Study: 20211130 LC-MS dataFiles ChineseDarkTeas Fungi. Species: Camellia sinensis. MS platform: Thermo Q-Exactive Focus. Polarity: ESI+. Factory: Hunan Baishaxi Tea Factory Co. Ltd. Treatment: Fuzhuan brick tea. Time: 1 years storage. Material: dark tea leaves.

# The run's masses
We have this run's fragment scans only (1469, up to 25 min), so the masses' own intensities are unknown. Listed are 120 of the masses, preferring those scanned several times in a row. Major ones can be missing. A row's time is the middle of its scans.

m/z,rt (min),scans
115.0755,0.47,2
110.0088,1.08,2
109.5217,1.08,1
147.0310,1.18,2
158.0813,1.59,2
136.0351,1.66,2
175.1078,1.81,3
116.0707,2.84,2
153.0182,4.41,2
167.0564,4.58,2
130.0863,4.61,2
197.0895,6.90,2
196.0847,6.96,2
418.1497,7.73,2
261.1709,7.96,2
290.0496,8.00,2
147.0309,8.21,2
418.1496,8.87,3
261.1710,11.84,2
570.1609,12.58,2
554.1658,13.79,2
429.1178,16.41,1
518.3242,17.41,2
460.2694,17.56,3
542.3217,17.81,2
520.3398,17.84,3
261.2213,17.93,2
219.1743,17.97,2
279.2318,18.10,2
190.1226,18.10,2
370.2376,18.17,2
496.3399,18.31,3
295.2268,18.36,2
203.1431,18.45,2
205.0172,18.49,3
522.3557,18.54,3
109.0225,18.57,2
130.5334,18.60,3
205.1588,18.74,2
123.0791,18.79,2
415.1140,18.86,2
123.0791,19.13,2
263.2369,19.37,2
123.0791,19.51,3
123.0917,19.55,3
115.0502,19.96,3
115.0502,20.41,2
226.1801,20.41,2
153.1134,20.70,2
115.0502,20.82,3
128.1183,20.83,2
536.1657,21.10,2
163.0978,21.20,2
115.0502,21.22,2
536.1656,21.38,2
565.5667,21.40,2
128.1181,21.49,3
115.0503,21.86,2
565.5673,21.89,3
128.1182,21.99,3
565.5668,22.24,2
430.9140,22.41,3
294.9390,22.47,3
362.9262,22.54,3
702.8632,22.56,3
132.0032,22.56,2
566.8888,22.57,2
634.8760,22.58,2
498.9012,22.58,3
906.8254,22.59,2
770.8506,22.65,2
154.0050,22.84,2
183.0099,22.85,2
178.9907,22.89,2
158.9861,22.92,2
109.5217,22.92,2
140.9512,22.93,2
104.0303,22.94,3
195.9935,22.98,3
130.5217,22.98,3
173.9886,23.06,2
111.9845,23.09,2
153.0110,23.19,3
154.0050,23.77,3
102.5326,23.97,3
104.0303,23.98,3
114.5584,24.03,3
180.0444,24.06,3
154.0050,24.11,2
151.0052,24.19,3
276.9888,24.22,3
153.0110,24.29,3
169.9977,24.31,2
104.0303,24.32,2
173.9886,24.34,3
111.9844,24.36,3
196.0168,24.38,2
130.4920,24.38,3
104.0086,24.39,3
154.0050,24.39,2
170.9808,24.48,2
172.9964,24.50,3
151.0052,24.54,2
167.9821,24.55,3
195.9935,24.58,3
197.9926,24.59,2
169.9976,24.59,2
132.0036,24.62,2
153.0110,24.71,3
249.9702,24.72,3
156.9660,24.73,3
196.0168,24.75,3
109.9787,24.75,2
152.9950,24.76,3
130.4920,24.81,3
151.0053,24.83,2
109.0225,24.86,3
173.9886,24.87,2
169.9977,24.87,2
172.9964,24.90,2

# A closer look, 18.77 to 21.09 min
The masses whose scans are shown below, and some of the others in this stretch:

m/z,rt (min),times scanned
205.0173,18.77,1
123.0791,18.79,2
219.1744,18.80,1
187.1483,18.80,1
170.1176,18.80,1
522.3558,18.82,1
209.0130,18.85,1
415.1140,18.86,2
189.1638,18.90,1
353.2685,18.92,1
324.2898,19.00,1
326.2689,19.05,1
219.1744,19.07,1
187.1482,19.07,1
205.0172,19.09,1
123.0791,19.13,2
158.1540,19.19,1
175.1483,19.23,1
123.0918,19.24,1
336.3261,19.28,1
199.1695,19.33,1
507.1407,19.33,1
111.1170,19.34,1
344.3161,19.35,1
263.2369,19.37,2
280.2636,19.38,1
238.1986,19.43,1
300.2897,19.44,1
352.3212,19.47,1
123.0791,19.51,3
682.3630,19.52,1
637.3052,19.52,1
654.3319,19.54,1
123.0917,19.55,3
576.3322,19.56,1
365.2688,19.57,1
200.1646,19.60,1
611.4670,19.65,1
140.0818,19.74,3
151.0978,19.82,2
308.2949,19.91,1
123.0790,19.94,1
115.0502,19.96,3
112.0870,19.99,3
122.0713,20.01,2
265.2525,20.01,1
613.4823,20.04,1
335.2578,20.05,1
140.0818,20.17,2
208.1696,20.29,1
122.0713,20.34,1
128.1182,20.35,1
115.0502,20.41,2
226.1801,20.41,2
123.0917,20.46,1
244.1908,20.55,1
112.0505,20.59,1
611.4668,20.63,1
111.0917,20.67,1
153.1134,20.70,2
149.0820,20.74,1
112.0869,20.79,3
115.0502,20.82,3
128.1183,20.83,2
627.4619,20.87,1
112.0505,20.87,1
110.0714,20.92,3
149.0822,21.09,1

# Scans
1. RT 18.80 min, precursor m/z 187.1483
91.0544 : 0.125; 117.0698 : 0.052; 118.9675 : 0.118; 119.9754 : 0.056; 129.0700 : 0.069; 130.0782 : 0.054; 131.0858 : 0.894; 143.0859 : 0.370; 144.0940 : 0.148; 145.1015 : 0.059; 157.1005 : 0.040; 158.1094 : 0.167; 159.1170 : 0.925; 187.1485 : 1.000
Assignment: Ion formula C14H19+; adduct and structure open. Estimated probability 0.99.
Annotated peaks:
- 187.1485 C14H19+ (precursor)
- 159.1170 C12H15+ (loss of C2H4)
- 158.1094 C12H14+•
- 157.1005 C12H13+ (loss of C2H6)
- 145.1015 C11H13+ (loss of C3H6)
- 144.0940 C11H12+•
- 143.0859 C11H11+ (loss of C3H8)
- 131.0858 C10H11+ (loss of C4H8)
- 129.0700 C10H9+ (loss of C4H10)
- 117.0698 C9H9+ (loss of C5H10)
- 91.0544 C7H7+ (loss of C7H12)

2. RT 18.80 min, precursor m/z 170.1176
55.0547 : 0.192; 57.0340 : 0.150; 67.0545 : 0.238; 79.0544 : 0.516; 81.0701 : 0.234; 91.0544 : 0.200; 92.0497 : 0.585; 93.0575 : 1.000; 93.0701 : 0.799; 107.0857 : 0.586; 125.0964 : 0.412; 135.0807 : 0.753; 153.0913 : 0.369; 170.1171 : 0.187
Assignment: Ion formula C9H16NO2+; adduct and structure open. Estimated probability 0.96.
Annotated peaks:
- 170.1171 C9H16NO2+ (precursor)
- 153.0913 C9H13O2+ (loss of NH3)
- 135.0807 C9H11O+ (loss of H2O + NH3)
- 125.0964 C8H13O+ (loss of CH3NO)
- 107.0857 C8H11+ (loss of CH5NO2)
- 93.0701 C7H9+ (loss of C2H7NO2)
- 93.0575 C6H7N+•
- 92.0497 C6H6N+
- 91.0544 C7H7+
- 81.0701 C6H9+ (loss of C3H7NO2)
- 79.0544 C6H7+ (loss of C3H9NO2)
- 67.0545 C5H7+
- 57.0340 C3H5O+
- 55.0547 C4H7+

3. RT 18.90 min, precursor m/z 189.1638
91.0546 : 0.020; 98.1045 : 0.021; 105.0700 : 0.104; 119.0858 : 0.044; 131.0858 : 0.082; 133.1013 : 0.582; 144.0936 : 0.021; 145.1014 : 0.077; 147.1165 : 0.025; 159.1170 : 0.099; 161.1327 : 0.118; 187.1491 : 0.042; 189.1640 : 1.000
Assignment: Ion formula C14H21+; adduct and structure open. Estimated probability 1.00.
Annotated peaks:
- 189.1640 C14H21+ (precursor)
- 161.1327 C12H17+ (loss of C2H4)
- 159.1170 C12H15+ (loss of C2H6)
- 147.1165 C11H15+ (loss of C3H6)
- 145.1014 C11H13+ (loss of C3H8)
- 133.1013 C10H13+ (loss of C4H8)
- 131.0858 C10H11+ (loss of C4H10)
- 119.0858 C9H11+ (loss of C5H10)
- 105.0700 C8H9+ (loss of C6H12)

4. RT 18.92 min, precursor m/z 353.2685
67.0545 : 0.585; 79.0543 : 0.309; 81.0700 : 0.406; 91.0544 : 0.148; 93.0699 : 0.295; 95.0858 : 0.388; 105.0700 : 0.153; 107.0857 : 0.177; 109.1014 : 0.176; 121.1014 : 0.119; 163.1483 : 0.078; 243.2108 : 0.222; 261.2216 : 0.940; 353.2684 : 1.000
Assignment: [M+H]+ of MG 18:3, C21H36O4. Estimated probability 0.91.
Annotated peaks:
- 353.2684 C21H37O4+ (precursor)
- 261.2216 C18H29O+ (loss of C3H8O3)
- 243.2108 C18H27+
- 163.1483 C12H19+
- 121.1014 C9H13+
- 109.1014 C8H13+
- 107.0857 C8H11+
- 105.0700 C8H9+
- 95.0858 C7H11+
- 93.0699 C7H9+
- 91.0544 C7H7+
- 81.0700 C6H9+
- 79.0543 C6H7+
- 67.0545 C5H7+

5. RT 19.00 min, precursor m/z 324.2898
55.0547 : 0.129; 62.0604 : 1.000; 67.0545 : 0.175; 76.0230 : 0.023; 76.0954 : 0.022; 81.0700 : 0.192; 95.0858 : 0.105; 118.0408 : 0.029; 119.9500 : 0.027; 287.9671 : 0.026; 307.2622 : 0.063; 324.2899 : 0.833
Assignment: Lipid: NAE 18:2 (C20H37NO2, [M+H]+).
Annotated peaks:
- 324.2899 C20H38NO2+ (precursor)
- 95.0858 C7H11+
- 81.0700 C6H9+
- 67.0545 C5H7+
- 62.0604 C2H8NO+
- 55.0547 C4H7+

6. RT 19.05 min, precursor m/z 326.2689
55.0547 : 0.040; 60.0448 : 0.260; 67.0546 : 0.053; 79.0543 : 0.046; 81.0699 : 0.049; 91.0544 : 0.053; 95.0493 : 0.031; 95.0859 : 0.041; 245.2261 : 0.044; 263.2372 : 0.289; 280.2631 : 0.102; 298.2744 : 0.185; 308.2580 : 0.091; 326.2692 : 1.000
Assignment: Ion formula C19H36NO3+; adduct and structure open. Estimated probability 0.95.
Annotated peaks:
- 326.2692 C19H36NO3+ (precursor)
- 308.2580 C19H34NO2+ (loss of H2O)
- 298.2744 C18H36NO2+ (loss of CO)
- 280.2631 C18H34NO+ (loss of CH2O2)
- 263.2372 C18H31O+ (loss of CH5NO2)
- 245.2261 C18H29+
- 95.0859 C7H11+
- 95.0493 C6H7O+
- 91.0544 C7H7+
- 81.0699 C6H9+
- 79.0543 C6H7+
- 67.0546 C5H7+
- 60.0448 C2H6NO+
- 55.0547 C4H7+

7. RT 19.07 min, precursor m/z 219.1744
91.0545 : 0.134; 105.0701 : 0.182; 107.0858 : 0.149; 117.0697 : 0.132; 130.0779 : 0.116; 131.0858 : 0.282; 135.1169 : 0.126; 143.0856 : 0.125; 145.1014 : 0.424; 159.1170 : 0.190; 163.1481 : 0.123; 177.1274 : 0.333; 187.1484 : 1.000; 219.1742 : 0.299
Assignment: Ion formula C15H23O+; adduct and structure open. Estimated probability 1.00.
Annotated peaks:
- 219.1742 C15H23O+ (precursor)
- 187.1484 C14H19+ (loss of CH4O)
- 177.1274 C12H17O+ (loss of C3H6)
- 163.1481 C12H19+ (loss of C3H4O)
- 159.1170 C12H15+ (loss of C3H8O)
- 145.1014 C11H13+ (loss of C4H10O)
- 135.1169 C10H15+ (loss of C5H8O)
- 131.0858 C10H11+ (loss of C5H12O)
- 130.0779 C10H10+•
- 117.0697 C9H9+
- 107.0858 C8H11+
- 105.0701 C8H9+
- 91.0545 C7H7+

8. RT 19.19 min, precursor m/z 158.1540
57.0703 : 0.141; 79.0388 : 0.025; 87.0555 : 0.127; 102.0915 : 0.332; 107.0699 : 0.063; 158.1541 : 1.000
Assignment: C9H20NO+; most likely C9H19NO as [M+H]+. No structure assigned. Estimated probability 0.93.
Annotated peaks:
- 158.1541 C9H20NO+ (precursor)
- 102.0915 C5H12NO+ (loss of C4H8)
- 57.0703 C4H9+
Structure candidates for C9H19NO [M+H]+, most likely first:
- N,N-dibutylformamide, CCCCN(C=O)CCCC, p=0.35
- N-tert-butyl-2,2-dimethylpropanamide, CC(C)(C)NC(=O)C(C)(C)C, p=0.06
- none of these, p=0.59

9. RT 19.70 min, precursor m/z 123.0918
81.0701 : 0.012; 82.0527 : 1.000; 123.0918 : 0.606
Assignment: Ion formula C7H11N2+; adduct and structure open. Estimated probability 1.00.
Structure candidates for C7H10N2 [M+H]+, most likely first:
- N-prop-2-enyl-1H-pyrrol-2-amine, C=CCNc1ccc[nH]1, p=0.07
- 5-but-3-enyl-1H-imidazole, C=CCCc1cnc[nH]1, p=0.06
- none of these, p=0.87

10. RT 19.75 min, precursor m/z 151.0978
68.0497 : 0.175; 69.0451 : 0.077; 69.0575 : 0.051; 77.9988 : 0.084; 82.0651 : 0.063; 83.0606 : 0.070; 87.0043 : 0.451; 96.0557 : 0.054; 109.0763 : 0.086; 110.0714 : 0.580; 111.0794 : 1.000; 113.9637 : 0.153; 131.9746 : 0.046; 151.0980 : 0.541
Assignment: Ion formula C7H11N4+; adduct and structure open. Estimated probability 0.99.
Annotated peaks:
- 151.0980 C7H11N4+ (precursor)
- 110.0714 C5H8N3+ (loss of C2H3N)
- 109.0763 C6H9N2+ (loss of CH2N2)
- 96.0557 C4H6N3+ (loss of C3H5N)
- 83.0606 C4H7N2+ (loss of C3H4N2)
- 82.0651 C5H8N+ (loss of C2H3N3)
- 69.0451 C3H5N2+ (loss of C4H6N2)
- 68.0497 C4H6N+ (loss of C3H5N3)

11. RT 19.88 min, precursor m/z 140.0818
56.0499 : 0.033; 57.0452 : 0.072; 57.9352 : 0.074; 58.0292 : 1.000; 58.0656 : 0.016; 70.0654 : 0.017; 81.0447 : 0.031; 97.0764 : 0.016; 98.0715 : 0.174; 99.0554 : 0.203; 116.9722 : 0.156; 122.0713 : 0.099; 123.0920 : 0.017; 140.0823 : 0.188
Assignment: Ion formula C6H10N3O+; adduct and structure open. Estimated probability 1.00.
Annotated peaks:
- 140.0823 C6H10N3O+ (precursor)
- 122.0713 C6H8N3+ (loss of H2O)
- 99.0554 C4H7N2O+ (loss of C2H3N)
- 98.0715 C4H8N3+ (loss of C2H2O)
- 58.0292 C2H4NO+ (loss of C4H6N2)
- 57.0452 C2H5N2+ (loss of C4H5NO)

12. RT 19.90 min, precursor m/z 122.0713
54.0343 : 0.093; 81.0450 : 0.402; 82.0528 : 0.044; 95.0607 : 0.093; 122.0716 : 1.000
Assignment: Ion formula C6H8N3+; adduct and structure open. Estimated probability 1.00.
Annotated peaks:
- 122.0716 C6H8N3+ (precursor)
- 95.0607 C5H7N2+ (loss of HCN)
- 81.0450 C4H5N2+ (loss of C2H3N)
- 54.0343 C3H4N+ (loss of C3H4N2)

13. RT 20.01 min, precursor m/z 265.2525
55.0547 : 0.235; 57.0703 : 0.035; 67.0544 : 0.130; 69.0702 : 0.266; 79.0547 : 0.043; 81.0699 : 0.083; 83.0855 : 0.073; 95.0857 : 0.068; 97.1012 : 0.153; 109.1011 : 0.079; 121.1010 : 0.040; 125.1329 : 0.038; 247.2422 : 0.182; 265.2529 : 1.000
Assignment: Ion formula C18H33O+; adduct and structure open. Estimated probability 1.00. Likely class: Fatty Acyls.
Annotated peaks:
- 265.2529 C18H33O+ (precursor)
- 247.2422 C18H31+ (loss of H2O)
- 125.1329 C9H17+
- 121.1010 C9H13+
- 109.1011 C8H13+
- 97.1012 C7H13+
- 95.0857 C7H11+
- 83.0855 C6H11+
- 81.0699 C6H9+
- 79.0547 C6H7+
- 69.0702 C5H9+
- 67.0544 C5H7+
- 57.0703 C4H9+
- 55.0547 C4H7+

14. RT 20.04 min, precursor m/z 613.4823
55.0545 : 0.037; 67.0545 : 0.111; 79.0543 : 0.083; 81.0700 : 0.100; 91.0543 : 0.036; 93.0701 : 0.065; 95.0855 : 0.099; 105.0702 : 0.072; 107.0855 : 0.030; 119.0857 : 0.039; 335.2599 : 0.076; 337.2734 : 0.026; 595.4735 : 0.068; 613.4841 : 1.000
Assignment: Ion formula C39H65O5+; adduct and structure open. Estimated probability 0.99.
Annotated peaks:
- 613.4841 C39H65O5+ (precursor)
- 595.4735 C39H63O4+ (loss of H2O)
- 337.2734 C21H37O3+
- 119.0857 C9H11+
- 107.0855 C8H11+
- 105.0702 C8H9+
- 95.0855 C7H11+
- 93.0701 C7H9+
- 91.0543 C7H7+
- 81.0700 C6H9+
- 79.0543 C6H7+
- 67.0545 C5H7+
- 55.0545 C4H7+

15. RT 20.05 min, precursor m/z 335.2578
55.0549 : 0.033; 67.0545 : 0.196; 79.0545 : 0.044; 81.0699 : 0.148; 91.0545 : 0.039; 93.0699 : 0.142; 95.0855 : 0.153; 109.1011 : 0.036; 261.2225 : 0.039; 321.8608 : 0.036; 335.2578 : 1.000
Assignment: Ion formula C21H35O3+; adduct and structure open. May be an in-source fragment. Estimated probability 1.00.
Annotated peaks:
- 335.2578 C21H35O3+ (precursor)
- 261.2225 C18H29O+ (loss of C3H6O2)
- 109.1011 C8H13+
- 95.0855 C7H11+
- 93.0699 C7H9+
- 91.0545 C7H7+
- 81.0699 C6H9+
- 79.0545 C6H7+
- 67.0545 C5H7+
- 55.0549 C4H7+

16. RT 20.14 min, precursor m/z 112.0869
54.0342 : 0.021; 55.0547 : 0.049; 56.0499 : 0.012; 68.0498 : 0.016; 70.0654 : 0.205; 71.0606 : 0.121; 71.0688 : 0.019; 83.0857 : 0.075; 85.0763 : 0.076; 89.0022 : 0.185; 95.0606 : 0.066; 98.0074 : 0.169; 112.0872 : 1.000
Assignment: Ion formula C5H10N3+; adduct and structure open. Estimated probability 1.00. Likely class: Azoles.
Annotated peaks:
- 112.0872 C5H10N3+ (precursor)
- 95.0606 C5H7N2+ (loss of NH3)
- 85.0763 C4H9N2+ (loss of HCN)
- 71.0606 C3H7N2+ (loss of C2H3N)
- 70.0654 C4H8N+ (loss of CH2N2)
- 68.0498 C4H6N+ (loss of CH4N2)
- 56.0499 C3H6N+ (loss of C2H4N2)
- 55.0547 C4H7+ (loss of CH3N3)
- 54.0342 C3H4N+ (loss of C2H6N2)

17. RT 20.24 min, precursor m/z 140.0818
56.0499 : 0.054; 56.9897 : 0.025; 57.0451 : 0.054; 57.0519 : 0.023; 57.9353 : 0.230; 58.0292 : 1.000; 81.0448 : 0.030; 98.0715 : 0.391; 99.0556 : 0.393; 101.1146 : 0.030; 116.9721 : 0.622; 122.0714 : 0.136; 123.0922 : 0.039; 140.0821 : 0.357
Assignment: Ion formula C6H10N3O+; adduct and structure open. Estimated probability 1.00.
Annotated peaks:
- 140.0821 C6H10N3O+ (precursor)
- 122.0714 C6H8N3+ (loss of H2O)
- 99.0556 C4H7N2O+ (loss of C2H3N)
- 98.0715 C4H8N3+ (loss of C2H2O)
- 58.0292 C2H4NO+ (loss of C4H6N2)
- 57.0451 C2H5N2+ (loss of C4H5NO)
- 56.0499 C3H6N+ (loss of C3H4N2O)

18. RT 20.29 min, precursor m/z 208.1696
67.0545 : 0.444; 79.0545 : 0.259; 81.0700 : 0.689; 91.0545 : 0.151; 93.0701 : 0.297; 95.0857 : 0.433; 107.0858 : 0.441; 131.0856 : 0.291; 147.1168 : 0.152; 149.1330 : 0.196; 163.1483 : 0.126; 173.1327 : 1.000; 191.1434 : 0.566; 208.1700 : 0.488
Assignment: Ion formula C13H22NO+; adduct and structure open. Estimated probability 0.97.
Annotated peaks:
- 208.1700 C13H22NO+ (precursor)
- 191.1434 C13H19O+ (loss of NH3)
- 173.1327 C13H17+ (loss of H2O + NH3)
- 163.1483 C12H19+ (loss of CH3NO)
- 149.1330 C11H17+ (loss of C2H5NO)
- 147.1168 C11H15+ (loss of C2H7NO)
- 131.0856 C10H11+
- 107.0858 C8H11+
- 95.0857 C7H11+
- 93.0701 C7H9+
- 91.0545 C7H7+
- 81.0700 C6H9+
- 79.0545 C6H7+
- 67.0545 C5H7+

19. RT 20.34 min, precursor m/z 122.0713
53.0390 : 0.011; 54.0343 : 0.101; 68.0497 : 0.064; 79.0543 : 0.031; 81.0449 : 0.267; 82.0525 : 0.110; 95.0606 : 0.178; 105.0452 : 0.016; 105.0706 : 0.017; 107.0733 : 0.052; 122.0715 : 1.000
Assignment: Ion formula C6H8N3+; adduct and structure open. Estimated probability 1.00.
Annotated peaks:
- 122.0715 C6H8N3+ (precursor)
- 105.0452 C6H5N2+ (loss of NH3)
- 95.0606 C5H7N2+ (loss of HCN)
- 81.0449 C4H5N2+ (loss of C2H3N)
- 68.0497 C4H6N+ (loss of C2H2N2)
- 54.0343 C3H4N+ (loss of C3H4N2)
- 53.0390 C4H5+ (loss of C2H3N3)

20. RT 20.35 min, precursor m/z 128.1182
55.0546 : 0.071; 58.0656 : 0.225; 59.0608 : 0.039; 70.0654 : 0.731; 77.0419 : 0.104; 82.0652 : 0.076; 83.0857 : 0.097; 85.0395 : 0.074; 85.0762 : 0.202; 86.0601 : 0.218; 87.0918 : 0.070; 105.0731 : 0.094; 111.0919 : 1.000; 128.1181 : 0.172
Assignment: Ion formula C6H14N3+; adduct and structure open. Estimated probability 1.00.
Annotated peaks:
- 128.1181 C6H14N3+ (precursor)
- 111.0919 C6H11N2+ (loss of NH3)
- 87.0918 C4H11N2+ (loss of C2H3N)
- 85.0762 C4H9N2+ (loss of C2H5N)
- 82.0652 C5H8N+ (loss of CH6N2)
- 70.0654 C4H8N+ (loss of C2H6N2)
- 58.0656 C3H8N+ (loss of C3H6N2)
- 55.0546 C4H7+ (loss of C2H7N3)
Structure candidates for C6H13N3 [M+H]+, most likely first:
- 3-(3-aminopropylamino)propanenitrile, N#CCCNCCCN, p=0.10
- (2-methyl-1,4,5,6-tetrahydropyrimidin-6-yl)methanamine, CC1=NCCC(CN)N1, p=0.06
- none of these, p=0.84

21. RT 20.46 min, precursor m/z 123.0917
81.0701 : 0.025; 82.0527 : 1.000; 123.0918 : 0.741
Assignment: C7H11N2+; most likely C7H10N2 as [M+H]+. No structure assigned. Estimated probability 0.94.

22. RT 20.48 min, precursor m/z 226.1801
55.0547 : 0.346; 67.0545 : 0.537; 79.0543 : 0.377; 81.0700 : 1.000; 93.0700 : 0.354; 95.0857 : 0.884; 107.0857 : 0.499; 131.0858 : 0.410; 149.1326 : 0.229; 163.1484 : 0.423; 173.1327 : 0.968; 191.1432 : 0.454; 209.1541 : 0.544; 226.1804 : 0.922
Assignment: Ion formula C13H24NO2+; adduct and structure open. Estimated probability 1.00.
Annotated peaks:
- 226.1804 C13H24NO2+ (precursor)
- 209.1541 C13H21O2+ (loss of NH3)
- 191.1432 C13H19O+ (loss of H2O + NH3)
- 173.1327 C13H17+ (loss of 2 H2O + NH3)
- 163.1484 C12H19+ (loss of CH5NO2)
- 149.1326 C11H17+ (loss of C2H7NO2)
- 131.0858 C10H11+
- 107.0857 C8H11+
- 95.0857 C7H11+
- 93.0700 C7H9+
- 81.0700 C6H9+
- 79.0543 C6H7+
- 67.0545 C5H7+
- 55.0547 C4H7+

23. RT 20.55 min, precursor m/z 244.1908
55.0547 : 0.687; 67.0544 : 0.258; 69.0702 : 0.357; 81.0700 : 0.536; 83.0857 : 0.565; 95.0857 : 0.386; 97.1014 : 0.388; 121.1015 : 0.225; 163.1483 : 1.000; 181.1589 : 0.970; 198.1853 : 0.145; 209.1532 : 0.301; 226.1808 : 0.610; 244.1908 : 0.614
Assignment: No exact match. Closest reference: Brassylic acid, O=C(O)CCCCCCCCCCCC(=O)O ([M+H]+ 245.1747), shifted by -0.9840 (+HN -O). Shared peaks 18, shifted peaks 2. Likely C13H25NO3, observed as [M+H]+. Most simply O replaced by NH (such as acid to amide), position undetermined. The scaffold is a hypothesis.
Annotated peaks:
- 244.1908 C13H26NO3+ (precursor)
- 226.1808 C13H24NO2+ (loss of H2O)
- 209.1532 C13H21O2+ (loss of H2O + NH3)
- 198.1853 C12H24NO+ (loss of CH2O2)
- 181.1589 C12H21O+ (loss of CH5NO2)
- 163.1483 C12H19+
- 121.1015 C9H13+
- 97.1014 C7H13+
- 95.0857 C7H11+
- 83.0857 C6H11+
- 81.0700 C6H9+
- 69.0702 C5H9+
- 67.0544 C5H7+
- 55.0547 C4H7+

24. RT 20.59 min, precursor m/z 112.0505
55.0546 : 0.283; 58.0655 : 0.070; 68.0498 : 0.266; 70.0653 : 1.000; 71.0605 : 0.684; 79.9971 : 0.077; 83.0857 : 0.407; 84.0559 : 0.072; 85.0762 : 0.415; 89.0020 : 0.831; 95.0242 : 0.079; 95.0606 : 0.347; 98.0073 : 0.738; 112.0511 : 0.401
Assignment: Tentative composition C4H6N3O+.

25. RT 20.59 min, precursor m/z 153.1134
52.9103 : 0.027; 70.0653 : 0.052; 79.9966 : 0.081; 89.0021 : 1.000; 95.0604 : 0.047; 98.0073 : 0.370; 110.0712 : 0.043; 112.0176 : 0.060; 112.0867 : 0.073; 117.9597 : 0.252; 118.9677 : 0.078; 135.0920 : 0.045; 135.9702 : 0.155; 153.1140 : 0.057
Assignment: Ion formula C7H13N4+; adduct and structure open. This scan alone may not settle the call. Much of the strong signal is not assigned to this ion.

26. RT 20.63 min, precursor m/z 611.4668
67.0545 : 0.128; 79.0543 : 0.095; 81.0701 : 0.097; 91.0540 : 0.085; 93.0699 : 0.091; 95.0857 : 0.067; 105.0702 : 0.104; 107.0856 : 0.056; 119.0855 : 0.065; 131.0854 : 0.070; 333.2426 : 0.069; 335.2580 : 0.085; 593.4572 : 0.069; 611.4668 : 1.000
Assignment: Ion formula C39H63O5+; adduct and structure open. Estimated probability 0.99.
Annotated peaks:
- 611.4668 C39H63O5+ (precursor)
- 593.4572 C39H61O4+ (loss of H2O)
- 335.2580 C21H35O3+
- 333.2426 C21H33O3+
- 131.0854 C10H11+
- 119.0855 C9H11+
- 107.0856 C8H11+
- 105.0702 C8H9+
- 95.0857 C7H11+
- 93.0699 C7H9+
- 91.0540 C7H7+
- 81.0701 C6H9+
- 79.0543 C6H7+
- 67.0545 C5H7+

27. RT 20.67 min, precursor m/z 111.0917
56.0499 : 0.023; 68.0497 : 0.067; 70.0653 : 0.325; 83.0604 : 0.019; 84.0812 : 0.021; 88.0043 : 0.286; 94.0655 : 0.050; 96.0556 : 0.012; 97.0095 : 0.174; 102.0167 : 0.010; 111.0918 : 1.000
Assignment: Ion formula C6H11N2+; adduct and structure open.

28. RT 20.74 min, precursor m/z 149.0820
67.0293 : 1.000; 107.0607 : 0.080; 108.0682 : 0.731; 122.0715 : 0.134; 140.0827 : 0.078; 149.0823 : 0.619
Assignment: C7H9N4+; most likely C7H8N4 as [M+H]+. No structure assigned. Estimated probability 0.97.
Annotated peaks:
- 149.0823 C7H9N4+ (precursor)
- 122.0715 C6H8N3+ (loss of HCN)
- 108.0682 C6H8N2+•
- 107.0607 C6H7N2+ (loss of CH2N2)
- 67.0293 C3H3N2+ (loss of C4H6N2)
Structure candidates for C7H8N4 [M+H]+, most likely first:
- (2,6-dimethylpyrimidin-4-yl)cyanamide, Cc1cc(NC#N)nc(C)n1, p=0.46
- (4,6-Dimethylpyrimidin-2-yl)cyanamide, Cc1cc(C)nc(NC#N)n1, p=0.04
- none of these, p=0.50

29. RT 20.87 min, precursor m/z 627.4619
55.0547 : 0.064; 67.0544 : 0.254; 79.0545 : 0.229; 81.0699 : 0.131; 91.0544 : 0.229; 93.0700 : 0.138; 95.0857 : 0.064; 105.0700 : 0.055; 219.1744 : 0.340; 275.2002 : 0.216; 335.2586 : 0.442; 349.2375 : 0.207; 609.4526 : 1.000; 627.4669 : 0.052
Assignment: Tentative composition C39H63O6+. Estimated probability 0.67.
Annotated peaks:
- 627.4669 C39H63O6+ (precursor)
- 609.4526 C39H61O5+ (loss of H2O)
- 349.2375 C21H33O4+
- 335.2586 C21H35O3+
- 275.2002 C18H27O2+
- 219.1744 C15H23O+
- 105.0700 C8H9+
- 95.0857 C7H11+
- 93.0700 C7H9+
- 91.0544 C7H7+
- 81.0699 C6H9+
- 79.0545 C6H7+
- 67.0544 C5H7+
- 55.0547 C4H7+

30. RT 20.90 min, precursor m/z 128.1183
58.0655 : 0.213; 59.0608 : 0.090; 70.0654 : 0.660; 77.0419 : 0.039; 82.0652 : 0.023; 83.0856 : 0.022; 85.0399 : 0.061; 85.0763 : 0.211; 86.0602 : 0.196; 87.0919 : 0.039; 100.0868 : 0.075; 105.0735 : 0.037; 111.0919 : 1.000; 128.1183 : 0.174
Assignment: C6H14N3+; most likely C6H13N3 as [M+H]+. No structure assigned. Estimated probability 0.90.
Annotated peaks:
- 128.1183 C6H14N3+ (precursor)
- 111.0919 C6H11N2+ (loss of NH3)
- 100.0868 C4H10N3+ (loss of C2H4)
- 85.0763 C4H9N2+ (loss of C2H5N)
- 70.0654 C4H8N+ (loss of C2H6N2)
- 59.0608 C2H7N2+ (loss of C4H7N)
- 58.0655 C3H8N+ (loss of C3H6N2)
Structure candidates for C6H13N3 [M+H]+, most likely first:
- 2-(2-methyl-4,5-dihydroimidazol-1-yl)ethanamine, CC1=NCCN1CCN, p=0.23
- (2-methyl-1,4,5,6-tetrahydropyrimidin-6-yl)methanamine, CC1=NCCC(CN)N1, p=0.06
- 2,6-dimethyl-1,4,5,6-tetrahydropyrimidin-4-amine, CC1=NC(N)CC(C)N1, p=0.04
- none of these, p=0.67

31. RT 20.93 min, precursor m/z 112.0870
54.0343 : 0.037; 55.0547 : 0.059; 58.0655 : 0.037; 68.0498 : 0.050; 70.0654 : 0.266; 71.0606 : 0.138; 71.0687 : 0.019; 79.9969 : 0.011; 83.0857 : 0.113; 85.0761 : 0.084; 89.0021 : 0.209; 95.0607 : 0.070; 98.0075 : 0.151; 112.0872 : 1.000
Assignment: Ion formula C5H10N3+; adduct and structure open. Estimated probability 1.00. Likely class: Azoles.
Annotated peaks:
- 112.0872 C5H10N3+ (precursor)
- 95.0607 C5H7N2+ (loss of NH3)
- 85.0761 C4H9N2+ (loss of HCN)
- 71.0606 C3H7N2+ (loss of C2H3N)
- 70.0654 C4H8N+ (loss of CH2N2)
- 68.0498 C4H6N+ (loss of CH4N2)
- 58.0655 C3H8N+ (loss of C2H2N2)
- 55.0547 C4H7+ (loss of CH3N3)
- 54.0343 C3H4N+ (loss of C2H6N2)

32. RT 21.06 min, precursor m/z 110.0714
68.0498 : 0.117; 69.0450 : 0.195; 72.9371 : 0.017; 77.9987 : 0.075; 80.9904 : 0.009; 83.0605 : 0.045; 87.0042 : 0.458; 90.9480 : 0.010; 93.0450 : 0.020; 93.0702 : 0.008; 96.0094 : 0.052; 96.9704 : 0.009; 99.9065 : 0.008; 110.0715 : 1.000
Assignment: Tentative composition C5H8N3+.

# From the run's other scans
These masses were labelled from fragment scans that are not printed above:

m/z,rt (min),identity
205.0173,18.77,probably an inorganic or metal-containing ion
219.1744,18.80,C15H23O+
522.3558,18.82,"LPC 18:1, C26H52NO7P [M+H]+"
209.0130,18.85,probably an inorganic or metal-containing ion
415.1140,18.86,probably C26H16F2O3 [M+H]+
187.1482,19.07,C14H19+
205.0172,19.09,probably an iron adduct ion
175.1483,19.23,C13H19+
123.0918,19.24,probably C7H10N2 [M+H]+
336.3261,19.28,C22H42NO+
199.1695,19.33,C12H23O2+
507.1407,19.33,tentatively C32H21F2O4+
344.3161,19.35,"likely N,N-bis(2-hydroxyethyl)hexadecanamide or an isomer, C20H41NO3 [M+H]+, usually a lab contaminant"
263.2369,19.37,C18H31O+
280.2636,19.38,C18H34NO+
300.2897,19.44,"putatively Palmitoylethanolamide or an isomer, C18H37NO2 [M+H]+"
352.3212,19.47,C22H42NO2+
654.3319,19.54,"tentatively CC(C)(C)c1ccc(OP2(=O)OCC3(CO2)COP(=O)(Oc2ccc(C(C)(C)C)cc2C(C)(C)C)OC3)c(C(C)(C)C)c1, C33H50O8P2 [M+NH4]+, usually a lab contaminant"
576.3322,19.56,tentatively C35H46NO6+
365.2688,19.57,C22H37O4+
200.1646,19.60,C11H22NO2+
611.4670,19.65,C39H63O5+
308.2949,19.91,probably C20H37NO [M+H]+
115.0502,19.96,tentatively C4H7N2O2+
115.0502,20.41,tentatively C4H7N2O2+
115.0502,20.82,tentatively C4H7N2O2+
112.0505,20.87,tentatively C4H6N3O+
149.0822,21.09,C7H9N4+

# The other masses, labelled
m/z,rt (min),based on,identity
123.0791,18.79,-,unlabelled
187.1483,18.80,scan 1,C14H19+
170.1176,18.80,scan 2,C9H16NO2+
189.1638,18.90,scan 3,C14H21+
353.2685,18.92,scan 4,"MG 18:3, C21H36O4 [M+H]+"
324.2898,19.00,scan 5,"NAE 18:2, C20H37NO2 [M+H]+"
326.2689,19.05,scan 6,C19H36NO3+
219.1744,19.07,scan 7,C15H23O+
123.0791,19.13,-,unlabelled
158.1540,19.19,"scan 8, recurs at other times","probably C9H19NO [M+H]+ (perhaps background, or a peak's tail)"
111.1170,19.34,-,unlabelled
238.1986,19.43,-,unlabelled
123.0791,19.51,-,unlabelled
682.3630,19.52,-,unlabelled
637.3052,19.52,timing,"probably [M+H]+ of the molecule that gives 654.3319 (C33H50O8P2), usually a lab contaminant"
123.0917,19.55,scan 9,C7H11N2+
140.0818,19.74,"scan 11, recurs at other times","C6H10N3O+ (perhaps background, or a peak's tail)"
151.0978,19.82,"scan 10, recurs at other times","C7H11N4+ (perhaps background, or a peak's tail)"
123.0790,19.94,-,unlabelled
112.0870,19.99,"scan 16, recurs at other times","C5H10N3+ (perhaps background, or a peak's tail)"
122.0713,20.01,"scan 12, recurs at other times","C6H8N3+ (perhaps background, or a peak's tail)"
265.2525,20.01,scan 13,C18H33O+
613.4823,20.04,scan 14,C39H65O5+
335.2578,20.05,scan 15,C21H35O3+
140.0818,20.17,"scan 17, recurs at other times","C6H10N3O+ (perhaps background, or a peak's tail)"
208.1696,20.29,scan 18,C13H22NO+
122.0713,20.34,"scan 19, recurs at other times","C6H8N3+ (perhaps background, or a peak's tail)"
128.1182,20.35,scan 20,C6H14N3+
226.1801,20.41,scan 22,C13H24NO2+
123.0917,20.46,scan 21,probably C7H10N2 [M+H]+
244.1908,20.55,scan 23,probably C13H25NO3 [M+H]+
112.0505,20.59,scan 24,tentatively C4H6N3O+
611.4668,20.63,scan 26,C39H63O5+
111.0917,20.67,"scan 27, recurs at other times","probably C6H11N2+ (perhaps background, or a peak's tail)"
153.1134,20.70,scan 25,probably C7H13N4+ (the spectrum may be mixed)
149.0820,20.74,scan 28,probably C7H8N4 [M+H]+
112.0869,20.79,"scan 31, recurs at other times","C5H10N3+ (perhaps background, or a peak's tail)"
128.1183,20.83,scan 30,probably C6H13N3 [M+H]+
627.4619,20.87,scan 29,tentatively C39H63O6+
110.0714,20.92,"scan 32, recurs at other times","tentatively C5H8N3+ (perhaps background, or a peak's tail)"

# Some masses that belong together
- At 19.54 min, 2 masses probably come from one molecule, tentatively CC(C)(C)c1ccc(OP2(=O)OCC3(CO2)COP(=O)(Oc2ccc(C(C)(C)C)cc2C(C)(C)C)OC3)c(C(C)(C)C)c1 (C33H50O8P2), usually a lab contaminant: 654.3319 [M+NH4]+ and 637.3052 [M+H]+.